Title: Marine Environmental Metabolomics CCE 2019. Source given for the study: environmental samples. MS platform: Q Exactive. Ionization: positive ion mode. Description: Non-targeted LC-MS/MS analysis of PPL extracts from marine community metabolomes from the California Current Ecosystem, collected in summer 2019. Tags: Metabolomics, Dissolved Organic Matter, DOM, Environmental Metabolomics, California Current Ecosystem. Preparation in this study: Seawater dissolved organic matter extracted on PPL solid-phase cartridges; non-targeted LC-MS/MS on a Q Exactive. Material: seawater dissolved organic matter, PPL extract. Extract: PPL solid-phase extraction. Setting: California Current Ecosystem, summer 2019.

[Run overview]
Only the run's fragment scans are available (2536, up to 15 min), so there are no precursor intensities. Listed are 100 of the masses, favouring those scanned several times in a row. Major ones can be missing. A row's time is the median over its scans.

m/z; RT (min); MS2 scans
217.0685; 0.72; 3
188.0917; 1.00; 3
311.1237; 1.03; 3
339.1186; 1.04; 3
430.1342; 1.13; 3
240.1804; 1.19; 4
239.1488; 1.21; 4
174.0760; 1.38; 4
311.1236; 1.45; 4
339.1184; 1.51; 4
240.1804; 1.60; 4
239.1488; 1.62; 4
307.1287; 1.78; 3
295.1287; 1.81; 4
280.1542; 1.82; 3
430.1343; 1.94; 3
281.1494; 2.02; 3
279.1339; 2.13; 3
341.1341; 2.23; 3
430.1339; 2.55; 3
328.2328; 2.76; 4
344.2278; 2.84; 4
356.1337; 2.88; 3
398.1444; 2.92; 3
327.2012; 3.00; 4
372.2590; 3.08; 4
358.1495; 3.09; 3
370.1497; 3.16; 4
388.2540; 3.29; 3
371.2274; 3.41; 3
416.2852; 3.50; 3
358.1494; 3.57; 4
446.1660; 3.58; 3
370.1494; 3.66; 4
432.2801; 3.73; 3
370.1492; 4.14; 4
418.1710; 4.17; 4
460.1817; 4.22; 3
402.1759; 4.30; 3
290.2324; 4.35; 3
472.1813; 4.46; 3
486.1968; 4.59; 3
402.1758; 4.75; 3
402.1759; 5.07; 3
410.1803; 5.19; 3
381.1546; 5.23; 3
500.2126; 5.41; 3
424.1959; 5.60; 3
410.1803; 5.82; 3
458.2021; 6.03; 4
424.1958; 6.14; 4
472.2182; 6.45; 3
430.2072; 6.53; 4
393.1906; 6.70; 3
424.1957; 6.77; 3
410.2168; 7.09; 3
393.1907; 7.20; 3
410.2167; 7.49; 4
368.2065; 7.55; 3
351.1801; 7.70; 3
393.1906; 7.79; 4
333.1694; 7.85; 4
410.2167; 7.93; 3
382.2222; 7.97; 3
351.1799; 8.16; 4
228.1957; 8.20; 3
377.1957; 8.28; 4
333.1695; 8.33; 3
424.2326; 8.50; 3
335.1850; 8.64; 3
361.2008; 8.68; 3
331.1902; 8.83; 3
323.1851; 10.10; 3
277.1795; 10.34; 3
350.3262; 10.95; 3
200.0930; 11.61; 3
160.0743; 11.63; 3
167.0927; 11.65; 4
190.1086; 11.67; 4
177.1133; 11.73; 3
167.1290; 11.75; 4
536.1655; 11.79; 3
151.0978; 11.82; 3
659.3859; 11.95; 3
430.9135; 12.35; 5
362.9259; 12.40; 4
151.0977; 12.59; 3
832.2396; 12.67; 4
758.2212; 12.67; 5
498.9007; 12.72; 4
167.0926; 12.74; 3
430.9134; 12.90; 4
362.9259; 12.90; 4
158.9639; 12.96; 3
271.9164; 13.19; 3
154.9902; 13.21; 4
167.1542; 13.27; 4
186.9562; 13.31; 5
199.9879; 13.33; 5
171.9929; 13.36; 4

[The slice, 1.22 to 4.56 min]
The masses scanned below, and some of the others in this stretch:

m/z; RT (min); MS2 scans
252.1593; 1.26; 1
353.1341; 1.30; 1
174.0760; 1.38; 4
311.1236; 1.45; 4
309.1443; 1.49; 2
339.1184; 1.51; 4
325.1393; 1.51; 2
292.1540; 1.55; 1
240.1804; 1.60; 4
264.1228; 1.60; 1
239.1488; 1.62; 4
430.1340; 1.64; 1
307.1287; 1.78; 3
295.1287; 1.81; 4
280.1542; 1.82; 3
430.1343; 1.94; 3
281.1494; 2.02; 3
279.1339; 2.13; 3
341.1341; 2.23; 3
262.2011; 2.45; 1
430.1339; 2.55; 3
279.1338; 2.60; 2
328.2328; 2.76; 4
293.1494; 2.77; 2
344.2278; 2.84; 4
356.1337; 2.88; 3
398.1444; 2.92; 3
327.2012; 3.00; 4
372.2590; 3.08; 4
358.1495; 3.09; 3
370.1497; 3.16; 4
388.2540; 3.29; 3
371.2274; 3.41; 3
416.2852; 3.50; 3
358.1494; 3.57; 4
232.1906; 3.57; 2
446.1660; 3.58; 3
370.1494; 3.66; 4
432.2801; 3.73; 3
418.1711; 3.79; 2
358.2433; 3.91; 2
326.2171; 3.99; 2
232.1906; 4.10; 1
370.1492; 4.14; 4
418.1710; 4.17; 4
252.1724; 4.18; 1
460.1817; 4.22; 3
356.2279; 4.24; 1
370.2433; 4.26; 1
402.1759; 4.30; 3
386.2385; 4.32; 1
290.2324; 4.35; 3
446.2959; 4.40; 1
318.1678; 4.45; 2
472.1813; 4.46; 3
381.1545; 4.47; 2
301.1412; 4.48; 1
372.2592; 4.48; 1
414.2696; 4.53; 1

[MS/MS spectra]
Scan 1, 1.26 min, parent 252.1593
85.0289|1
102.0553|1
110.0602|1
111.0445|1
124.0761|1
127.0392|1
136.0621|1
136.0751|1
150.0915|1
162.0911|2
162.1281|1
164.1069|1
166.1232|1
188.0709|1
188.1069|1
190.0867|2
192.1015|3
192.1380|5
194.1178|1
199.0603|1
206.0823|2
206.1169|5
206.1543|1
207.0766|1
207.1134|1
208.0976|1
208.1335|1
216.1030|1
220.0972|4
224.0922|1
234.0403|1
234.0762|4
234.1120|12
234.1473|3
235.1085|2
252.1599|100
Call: Losses from the precursor: CH2O2 to 206.1543, C2H6O to 206.1169, C2H4O2 to 192.1380. Fragments: 192.1380 C12H18NO+, 192.1015 C11H14NO2+, 190.0867 C11H12NO2+. Best ion formula, uncertain: C14H22NO3+.

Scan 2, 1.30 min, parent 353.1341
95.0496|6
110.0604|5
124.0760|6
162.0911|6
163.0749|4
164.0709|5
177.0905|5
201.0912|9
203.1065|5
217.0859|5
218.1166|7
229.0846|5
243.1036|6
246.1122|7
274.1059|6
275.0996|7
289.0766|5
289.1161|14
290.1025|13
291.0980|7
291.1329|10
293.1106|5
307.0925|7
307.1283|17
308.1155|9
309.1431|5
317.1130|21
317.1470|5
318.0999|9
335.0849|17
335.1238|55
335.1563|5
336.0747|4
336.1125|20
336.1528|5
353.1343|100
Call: Losses from the precursor: H2O to 335.1238, 2 H2O to 317.1130, C2H6O to 307.0925. Assigned product ions: 335.1238 C16H19N2O6+, 317.1130 C16H17N2O5+, 290.1025 C15H16NO5+. Best ion formula, uncertain: C16H21N2O7+.

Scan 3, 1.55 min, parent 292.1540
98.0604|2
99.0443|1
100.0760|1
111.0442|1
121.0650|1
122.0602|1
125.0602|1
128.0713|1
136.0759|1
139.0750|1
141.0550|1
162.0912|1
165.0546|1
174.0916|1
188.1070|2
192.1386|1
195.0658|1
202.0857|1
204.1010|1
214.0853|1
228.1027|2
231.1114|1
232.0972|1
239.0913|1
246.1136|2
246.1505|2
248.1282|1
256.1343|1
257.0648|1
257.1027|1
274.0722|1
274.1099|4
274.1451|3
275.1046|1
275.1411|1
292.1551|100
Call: Losses from the precursor: H2O to 274.1451, 2 H2O to 256.1343, CH2O2 to 246.1505, C2H6O to 246.1136. Peaks explained: 274.1451 C16H20NO3+, 246.1505 C15H20NO2+, 246.1136 C14H16NO3+. Ion C16H22NO4+, likely [M+H]+ of C16H21NO4; structure open.

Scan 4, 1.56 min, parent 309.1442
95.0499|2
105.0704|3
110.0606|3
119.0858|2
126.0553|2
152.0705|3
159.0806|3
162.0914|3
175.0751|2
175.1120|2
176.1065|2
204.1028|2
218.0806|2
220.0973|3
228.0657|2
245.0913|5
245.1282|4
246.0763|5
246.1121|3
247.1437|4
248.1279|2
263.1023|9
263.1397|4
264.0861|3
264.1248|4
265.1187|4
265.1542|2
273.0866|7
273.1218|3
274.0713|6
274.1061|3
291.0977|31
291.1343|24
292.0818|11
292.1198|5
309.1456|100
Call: Losses from the precursor: H2O to 291.1343, CH2O2 to 263.1397, C2H6O to 263.1023, CH2O2 + H2O to 245.1282. Peaks explained: 291.1343 C15H19N2O4+, 263.1397 C14H19N2O3+, 246.0763 C13H12NO4+. Best ion formula, uncertain: C15H21N2O5+.

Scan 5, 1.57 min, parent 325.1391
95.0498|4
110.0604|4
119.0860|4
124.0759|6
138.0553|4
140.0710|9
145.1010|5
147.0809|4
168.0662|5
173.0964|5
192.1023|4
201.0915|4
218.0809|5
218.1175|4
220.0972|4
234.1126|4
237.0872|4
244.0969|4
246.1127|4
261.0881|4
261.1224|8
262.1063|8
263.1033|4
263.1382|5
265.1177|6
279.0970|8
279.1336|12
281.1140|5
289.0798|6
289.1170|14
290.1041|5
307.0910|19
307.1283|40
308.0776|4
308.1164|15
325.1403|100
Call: Losses from the precursor: H2O to 307.1283, CH2O2 to 279.1336, C2H6O to 279.0970, C2H4O2 to 265.1177. Fragment formulas: 140.0710 C7H10NO2+, 124.0759 C7H10NO+. Ion formula C15H21N2O6+; adduct and structure open.

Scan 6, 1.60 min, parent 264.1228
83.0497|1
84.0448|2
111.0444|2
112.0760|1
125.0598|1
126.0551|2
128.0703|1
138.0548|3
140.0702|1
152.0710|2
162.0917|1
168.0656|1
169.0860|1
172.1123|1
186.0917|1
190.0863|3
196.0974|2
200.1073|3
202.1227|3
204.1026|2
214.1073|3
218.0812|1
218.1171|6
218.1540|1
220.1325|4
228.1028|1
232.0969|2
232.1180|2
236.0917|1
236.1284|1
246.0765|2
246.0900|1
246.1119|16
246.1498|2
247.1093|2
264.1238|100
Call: Losses from the precursor: H2O to 246.1119, CO2 to 220.1325, CH2O2 to 218.1171, CH2O2 + H2O to 200.1073. Assigned product ions: 218.1171 C13H16NO2+, 200.1073 C13H14NO+, 190.0863 C11H12NO2+. Ion formula C14H18NO4+; adduct and structure open.

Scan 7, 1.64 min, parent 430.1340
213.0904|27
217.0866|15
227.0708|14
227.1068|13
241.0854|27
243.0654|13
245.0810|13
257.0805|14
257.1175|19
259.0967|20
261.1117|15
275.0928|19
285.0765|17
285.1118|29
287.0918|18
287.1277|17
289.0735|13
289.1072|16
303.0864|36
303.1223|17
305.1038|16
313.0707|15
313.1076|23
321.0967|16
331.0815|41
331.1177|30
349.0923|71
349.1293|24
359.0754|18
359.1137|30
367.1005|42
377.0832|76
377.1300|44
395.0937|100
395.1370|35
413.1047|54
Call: Fragments: 349.0923 C17H17O8+, 331.0815 C17H15O7+. Ion C18H24NO11+, likely [M+NH4]+ of C18H20O11; structure open.

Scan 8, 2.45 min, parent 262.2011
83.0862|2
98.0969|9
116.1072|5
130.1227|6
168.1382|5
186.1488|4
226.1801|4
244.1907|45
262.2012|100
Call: Fragment formulas: 244.1907 C13H26NO3+, 226.1801 C13H24NO2+, 168.1382 C10H18NO+, 130.1227 C7H16NO+, 116.1072 C6H14NO+, 98.0969 C6H12N+. Ion C13H28NO4+, likely [M+H]+ of C13H27NO4; structure open.
Candidates for C13H27NO4 [M+H]+, with the chance of each:
- CC(O)CN(CCCCCCC(=O)O)CC(C)O (in silico) (0.24)
- not listed (0.76)

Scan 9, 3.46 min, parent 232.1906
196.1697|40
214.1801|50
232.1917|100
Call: Losses from the precursor: H2O to 214.1801, 2 H2O to 196.1697. Best ion formula, uncertain: C12H26NO3+. The call may need more than this one scan.

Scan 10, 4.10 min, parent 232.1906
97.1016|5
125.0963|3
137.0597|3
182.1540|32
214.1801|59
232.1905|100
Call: Assigned product ions: 214.1801 C12H24NO2+, 182.1540 C11H20NO+, 125.0963 C8H13O+, 97.1016 C7H13+. Ion C12H26NO3+, likely [M+H]+ of C12H25NO3; structure open.

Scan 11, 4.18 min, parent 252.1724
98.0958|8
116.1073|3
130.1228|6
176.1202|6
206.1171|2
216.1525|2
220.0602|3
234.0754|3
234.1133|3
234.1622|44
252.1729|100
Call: Losses from the precursor: H2O to 234.1622. By mass alone: 130.1228 C7H16NO+, 116.1073 C6H14NO+. Formula candidates: C11H27NO3P+ 0.08. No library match.

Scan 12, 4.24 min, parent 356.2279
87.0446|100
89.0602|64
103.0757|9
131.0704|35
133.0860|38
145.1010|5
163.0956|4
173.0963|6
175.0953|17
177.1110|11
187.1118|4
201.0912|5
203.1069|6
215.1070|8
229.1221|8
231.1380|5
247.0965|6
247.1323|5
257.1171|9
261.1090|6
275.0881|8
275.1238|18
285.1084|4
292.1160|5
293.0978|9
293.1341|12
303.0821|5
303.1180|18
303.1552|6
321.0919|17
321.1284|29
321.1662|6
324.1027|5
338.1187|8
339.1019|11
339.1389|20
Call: Peaks explained: 173.0963 C12H13O+, 133.0860 C6H13O3+, 131.0704 C6H11O3+, 103.0757 C5H11O2+, 89.0602 C4H9O2+, 87.0446 C4H7O2+. Ion C15H34NO8+, likely [M+NH4]+ of C15H30O8; structure open.

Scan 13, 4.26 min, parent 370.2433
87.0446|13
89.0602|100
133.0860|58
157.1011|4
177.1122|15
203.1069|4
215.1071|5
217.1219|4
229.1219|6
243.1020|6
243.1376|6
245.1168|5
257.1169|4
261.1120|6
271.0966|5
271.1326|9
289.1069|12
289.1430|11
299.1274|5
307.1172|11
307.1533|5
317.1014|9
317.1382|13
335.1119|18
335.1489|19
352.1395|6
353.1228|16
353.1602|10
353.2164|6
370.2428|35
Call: Assigned ions: 177.1122 C8H17O4+, 133.0860 C6H13O3+, 89.0602 C4H9O2+, 87.0446 C4H7O2+. Ion C16H36NO8+, likely [M+NH4]+ of C16H32O8; structure open.

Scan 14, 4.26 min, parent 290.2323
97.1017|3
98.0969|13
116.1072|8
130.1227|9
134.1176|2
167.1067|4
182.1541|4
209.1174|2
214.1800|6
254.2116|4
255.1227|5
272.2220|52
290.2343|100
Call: Peaks explained: 272.2220 C15H30NO3+, 254.2116 C15H28NO2+, 214.1800 C12H24NO2+, 130.1227 C7H16NO+, 116.1072 C6H14NO+, 98.0969 C6H12N+. Ion C15H32NO4+, likely [M+H]+ of C15H31NO4; structure open. Likely class: Fatty Acyls.

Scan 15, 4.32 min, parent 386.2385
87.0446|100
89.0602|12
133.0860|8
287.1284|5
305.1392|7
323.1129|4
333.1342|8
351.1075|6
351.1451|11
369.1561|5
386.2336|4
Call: Assigned ions: 133.0860 C6H13O3+, 89.0602 C4H9O2+, 87.0446 C4H7O2+. Ion C16H36NO9+, likely [M+NH4]+ of C16H32O9; structure open.

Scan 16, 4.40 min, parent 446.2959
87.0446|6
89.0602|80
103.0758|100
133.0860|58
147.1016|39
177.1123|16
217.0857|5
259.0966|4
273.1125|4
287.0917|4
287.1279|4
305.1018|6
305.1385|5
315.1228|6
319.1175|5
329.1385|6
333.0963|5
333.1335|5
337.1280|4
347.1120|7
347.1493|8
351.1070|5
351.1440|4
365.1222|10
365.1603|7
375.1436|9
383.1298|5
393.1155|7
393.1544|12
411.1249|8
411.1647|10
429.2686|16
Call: Fragment formulas: 103.0758 C5H11O2+, 89.0602 C4H9O2+. Ion C19H44NO10+, likely [M+NH4]+ of C19H40O10; structure open. Likely class: Organooxygen compounds.
Candidates for C19H40O10 [M+NH4]+, with the chance of each:
- nonaethylene glycol monomethyl ether, COCCOCCOCCOCCOCCOCCOCCOCCOCCO (0.25)
- not listed (0.75)

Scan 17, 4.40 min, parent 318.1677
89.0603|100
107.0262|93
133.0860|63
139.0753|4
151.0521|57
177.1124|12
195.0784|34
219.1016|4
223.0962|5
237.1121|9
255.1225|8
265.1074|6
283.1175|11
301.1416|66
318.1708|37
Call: Losses from the precursor: NH3 to 301.1416. Fragments: 301.1416 C12H26ClO6+, 133.0860 C6H13O3+, 107.0262 C4H8ClO+, 89.0603 C4H9O2+. [M+NH4]+ of C12H25ClO6; best candidate, uncertain: OCCOCCOCCOCCOCCOCCCl.
Candidates for C12H25ClO6 [M+NH4]+, with the chance of each:
- OCCOCCOCCOCCOCCOCCCl (0.56)
- not listed (0.44)

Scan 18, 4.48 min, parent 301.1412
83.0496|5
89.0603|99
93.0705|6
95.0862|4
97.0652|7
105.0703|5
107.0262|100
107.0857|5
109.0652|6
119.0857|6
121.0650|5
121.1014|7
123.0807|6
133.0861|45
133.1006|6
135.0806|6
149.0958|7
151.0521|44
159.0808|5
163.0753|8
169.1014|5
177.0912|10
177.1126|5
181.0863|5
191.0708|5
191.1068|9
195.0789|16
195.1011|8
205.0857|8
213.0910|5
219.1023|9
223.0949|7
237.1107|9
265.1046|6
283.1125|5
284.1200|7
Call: Comes out with scan 17, and together they fit one molecule, C12H25ClO6, as [M+NH4]+ there and [M+H]+ here. So this ion is probably C12H26ClO6+.
Candidates for C12H25ClO6 [M+H]+, with the chance of each:
- OCCOCCOCCOCCOCCOCCCl (0.48)
- not listed (0.52)

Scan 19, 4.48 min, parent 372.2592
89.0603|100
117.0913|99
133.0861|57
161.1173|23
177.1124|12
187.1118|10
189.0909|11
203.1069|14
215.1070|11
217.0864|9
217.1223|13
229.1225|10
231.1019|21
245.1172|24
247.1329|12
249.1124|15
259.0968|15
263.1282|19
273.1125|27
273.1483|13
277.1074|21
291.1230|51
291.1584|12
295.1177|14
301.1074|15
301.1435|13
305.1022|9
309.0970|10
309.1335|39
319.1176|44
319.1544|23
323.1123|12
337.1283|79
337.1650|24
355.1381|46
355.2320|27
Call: Peaks explained: 117.0913 C6H13O2+, 89.0603 C4H9O2+. Ion C16H38NO8+, likely [M+NH4]+ of C16H34O8; structure open. Some main peaks are unassigned, so the spectrum may be mixed.

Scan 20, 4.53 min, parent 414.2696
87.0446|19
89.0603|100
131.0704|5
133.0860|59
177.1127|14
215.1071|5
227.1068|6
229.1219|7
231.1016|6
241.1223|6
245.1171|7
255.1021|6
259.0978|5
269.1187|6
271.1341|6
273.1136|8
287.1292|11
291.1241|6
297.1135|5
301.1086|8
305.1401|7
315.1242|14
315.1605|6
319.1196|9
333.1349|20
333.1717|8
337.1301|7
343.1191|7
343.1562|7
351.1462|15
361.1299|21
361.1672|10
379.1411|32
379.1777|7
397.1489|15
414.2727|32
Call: Peaks explained: 133.0860 C6H13O3+, 89.0603 C4H9O2+. Ion C18H40NO9+, likely [M+NH4]+ of C18H36O9; structure open.
Candidates for C18H36O9 [M+NH4]+, with the chance of each:
- C=COCCOCCOCCOCCOCCOCCOCCOCCO (0.27)
- not listed (0.73)

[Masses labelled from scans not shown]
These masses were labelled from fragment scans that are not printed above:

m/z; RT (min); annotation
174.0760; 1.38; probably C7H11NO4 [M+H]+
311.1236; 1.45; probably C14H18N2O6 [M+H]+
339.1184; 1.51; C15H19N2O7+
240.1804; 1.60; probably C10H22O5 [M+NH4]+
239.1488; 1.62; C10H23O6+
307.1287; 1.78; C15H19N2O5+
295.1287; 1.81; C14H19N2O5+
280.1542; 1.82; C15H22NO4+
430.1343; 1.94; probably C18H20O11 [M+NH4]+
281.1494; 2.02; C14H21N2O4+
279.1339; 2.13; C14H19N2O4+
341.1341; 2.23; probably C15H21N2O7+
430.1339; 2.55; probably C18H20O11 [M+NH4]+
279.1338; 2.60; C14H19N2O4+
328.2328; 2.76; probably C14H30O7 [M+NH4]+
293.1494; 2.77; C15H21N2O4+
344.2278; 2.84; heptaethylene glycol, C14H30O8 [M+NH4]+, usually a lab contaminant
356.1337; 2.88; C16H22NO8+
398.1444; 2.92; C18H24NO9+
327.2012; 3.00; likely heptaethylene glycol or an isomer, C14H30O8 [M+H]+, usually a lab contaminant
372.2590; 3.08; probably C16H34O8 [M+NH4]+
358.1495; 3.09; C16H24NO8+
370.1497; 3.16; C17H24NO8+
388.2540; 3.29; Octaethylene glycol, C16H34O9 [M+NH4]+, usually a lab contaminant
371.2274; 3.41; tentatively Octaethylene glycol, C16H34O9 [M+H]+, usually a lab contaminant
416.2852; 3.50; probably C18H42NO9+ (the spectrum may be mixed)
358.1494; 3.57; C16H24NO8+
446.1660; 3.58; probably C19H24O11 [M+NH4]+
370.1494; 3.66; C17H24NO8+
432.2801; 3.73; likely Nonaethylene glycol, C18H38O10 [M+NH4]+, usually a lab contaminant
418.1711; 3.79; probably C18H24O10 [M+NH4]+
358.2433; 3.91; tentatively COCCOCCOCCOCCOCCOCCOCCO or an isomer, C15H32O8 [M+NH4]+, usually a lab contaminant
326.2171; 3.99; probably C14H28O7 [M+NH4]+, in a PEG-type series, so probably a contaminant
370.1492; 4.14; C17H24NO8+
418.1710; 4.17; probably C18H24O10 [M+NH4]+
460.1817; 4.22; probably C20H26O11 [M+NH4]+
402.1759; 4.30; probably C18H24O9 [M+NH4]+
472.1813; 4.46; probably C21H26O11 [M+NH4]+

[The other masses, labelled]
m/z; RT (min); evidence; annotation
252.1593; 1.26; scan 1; tentatively C14H22NO3+
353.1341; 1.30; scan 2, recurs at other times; tentatively C16H21N2O7+ (perhaps background, or a peak's tail)
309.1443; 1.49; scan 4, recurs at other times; tentatively C15H21N2O5+ (perhaps background, or a peak's tail)
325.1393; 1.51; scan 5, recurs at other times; probably C15H21N2O6+ (perhaps background, or a peak's tail)
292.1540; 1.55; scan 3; probably C16H21NO4 [M+H]+
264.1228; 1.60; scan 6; C14H18NO4+
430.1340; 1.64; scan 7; probably C18H20O11 [M+NH4]+
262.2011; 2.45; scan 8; probably C13H27NO4 [M+H]+
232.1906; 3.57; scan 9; tentatively C12H26NO3+
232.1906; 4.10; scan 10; probably C12H25NO3 [M+H]+
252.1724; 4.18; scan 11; unassigned
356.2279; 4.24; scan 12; probably C15H30O8 [M+NH4]+
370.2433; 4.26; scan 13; probably C16H32O8 [M+NH4]+, in a PEG-type series, so probably a contaminant
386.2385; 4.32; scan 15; probably C16H32O9 [M+NH4]+
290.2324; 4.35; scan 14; probably C15H31NO4 [M+H]+
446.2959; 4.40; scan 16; probably C19H40O10 [M+NH4]+, in a PEG-type series, so probably a contaminant
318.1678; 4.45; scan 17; tentatively OCCOCCOCCOCCOCCOCCCl, C12H25ClO6 [M+NH4]+, usually a lab contaminant
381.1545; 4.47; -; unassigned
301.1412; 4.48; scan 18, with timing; probably [M+H]+ of the molecule that gives 318.1678 (tentatively OCCOCCOCCOCCOCCOCCCl), usually a lab contaminant
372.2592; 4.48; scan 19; probably C16H34O8 [M+NH4]+ (the spectrum may be mixed)
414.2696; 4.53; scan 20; probably C18H36O9 [M+NH4]+, in a PEG-type series, so probably a contaminant

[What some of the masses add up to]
- At 4.45 min, 2 masses probably come from one molecule, tentatively OCCOCCOCCOCCOCCOCCCl (C12H25ClO6), usually a lab contaminant: 318.1678 [M+NH4]+ and 301.1412 [M+H]+.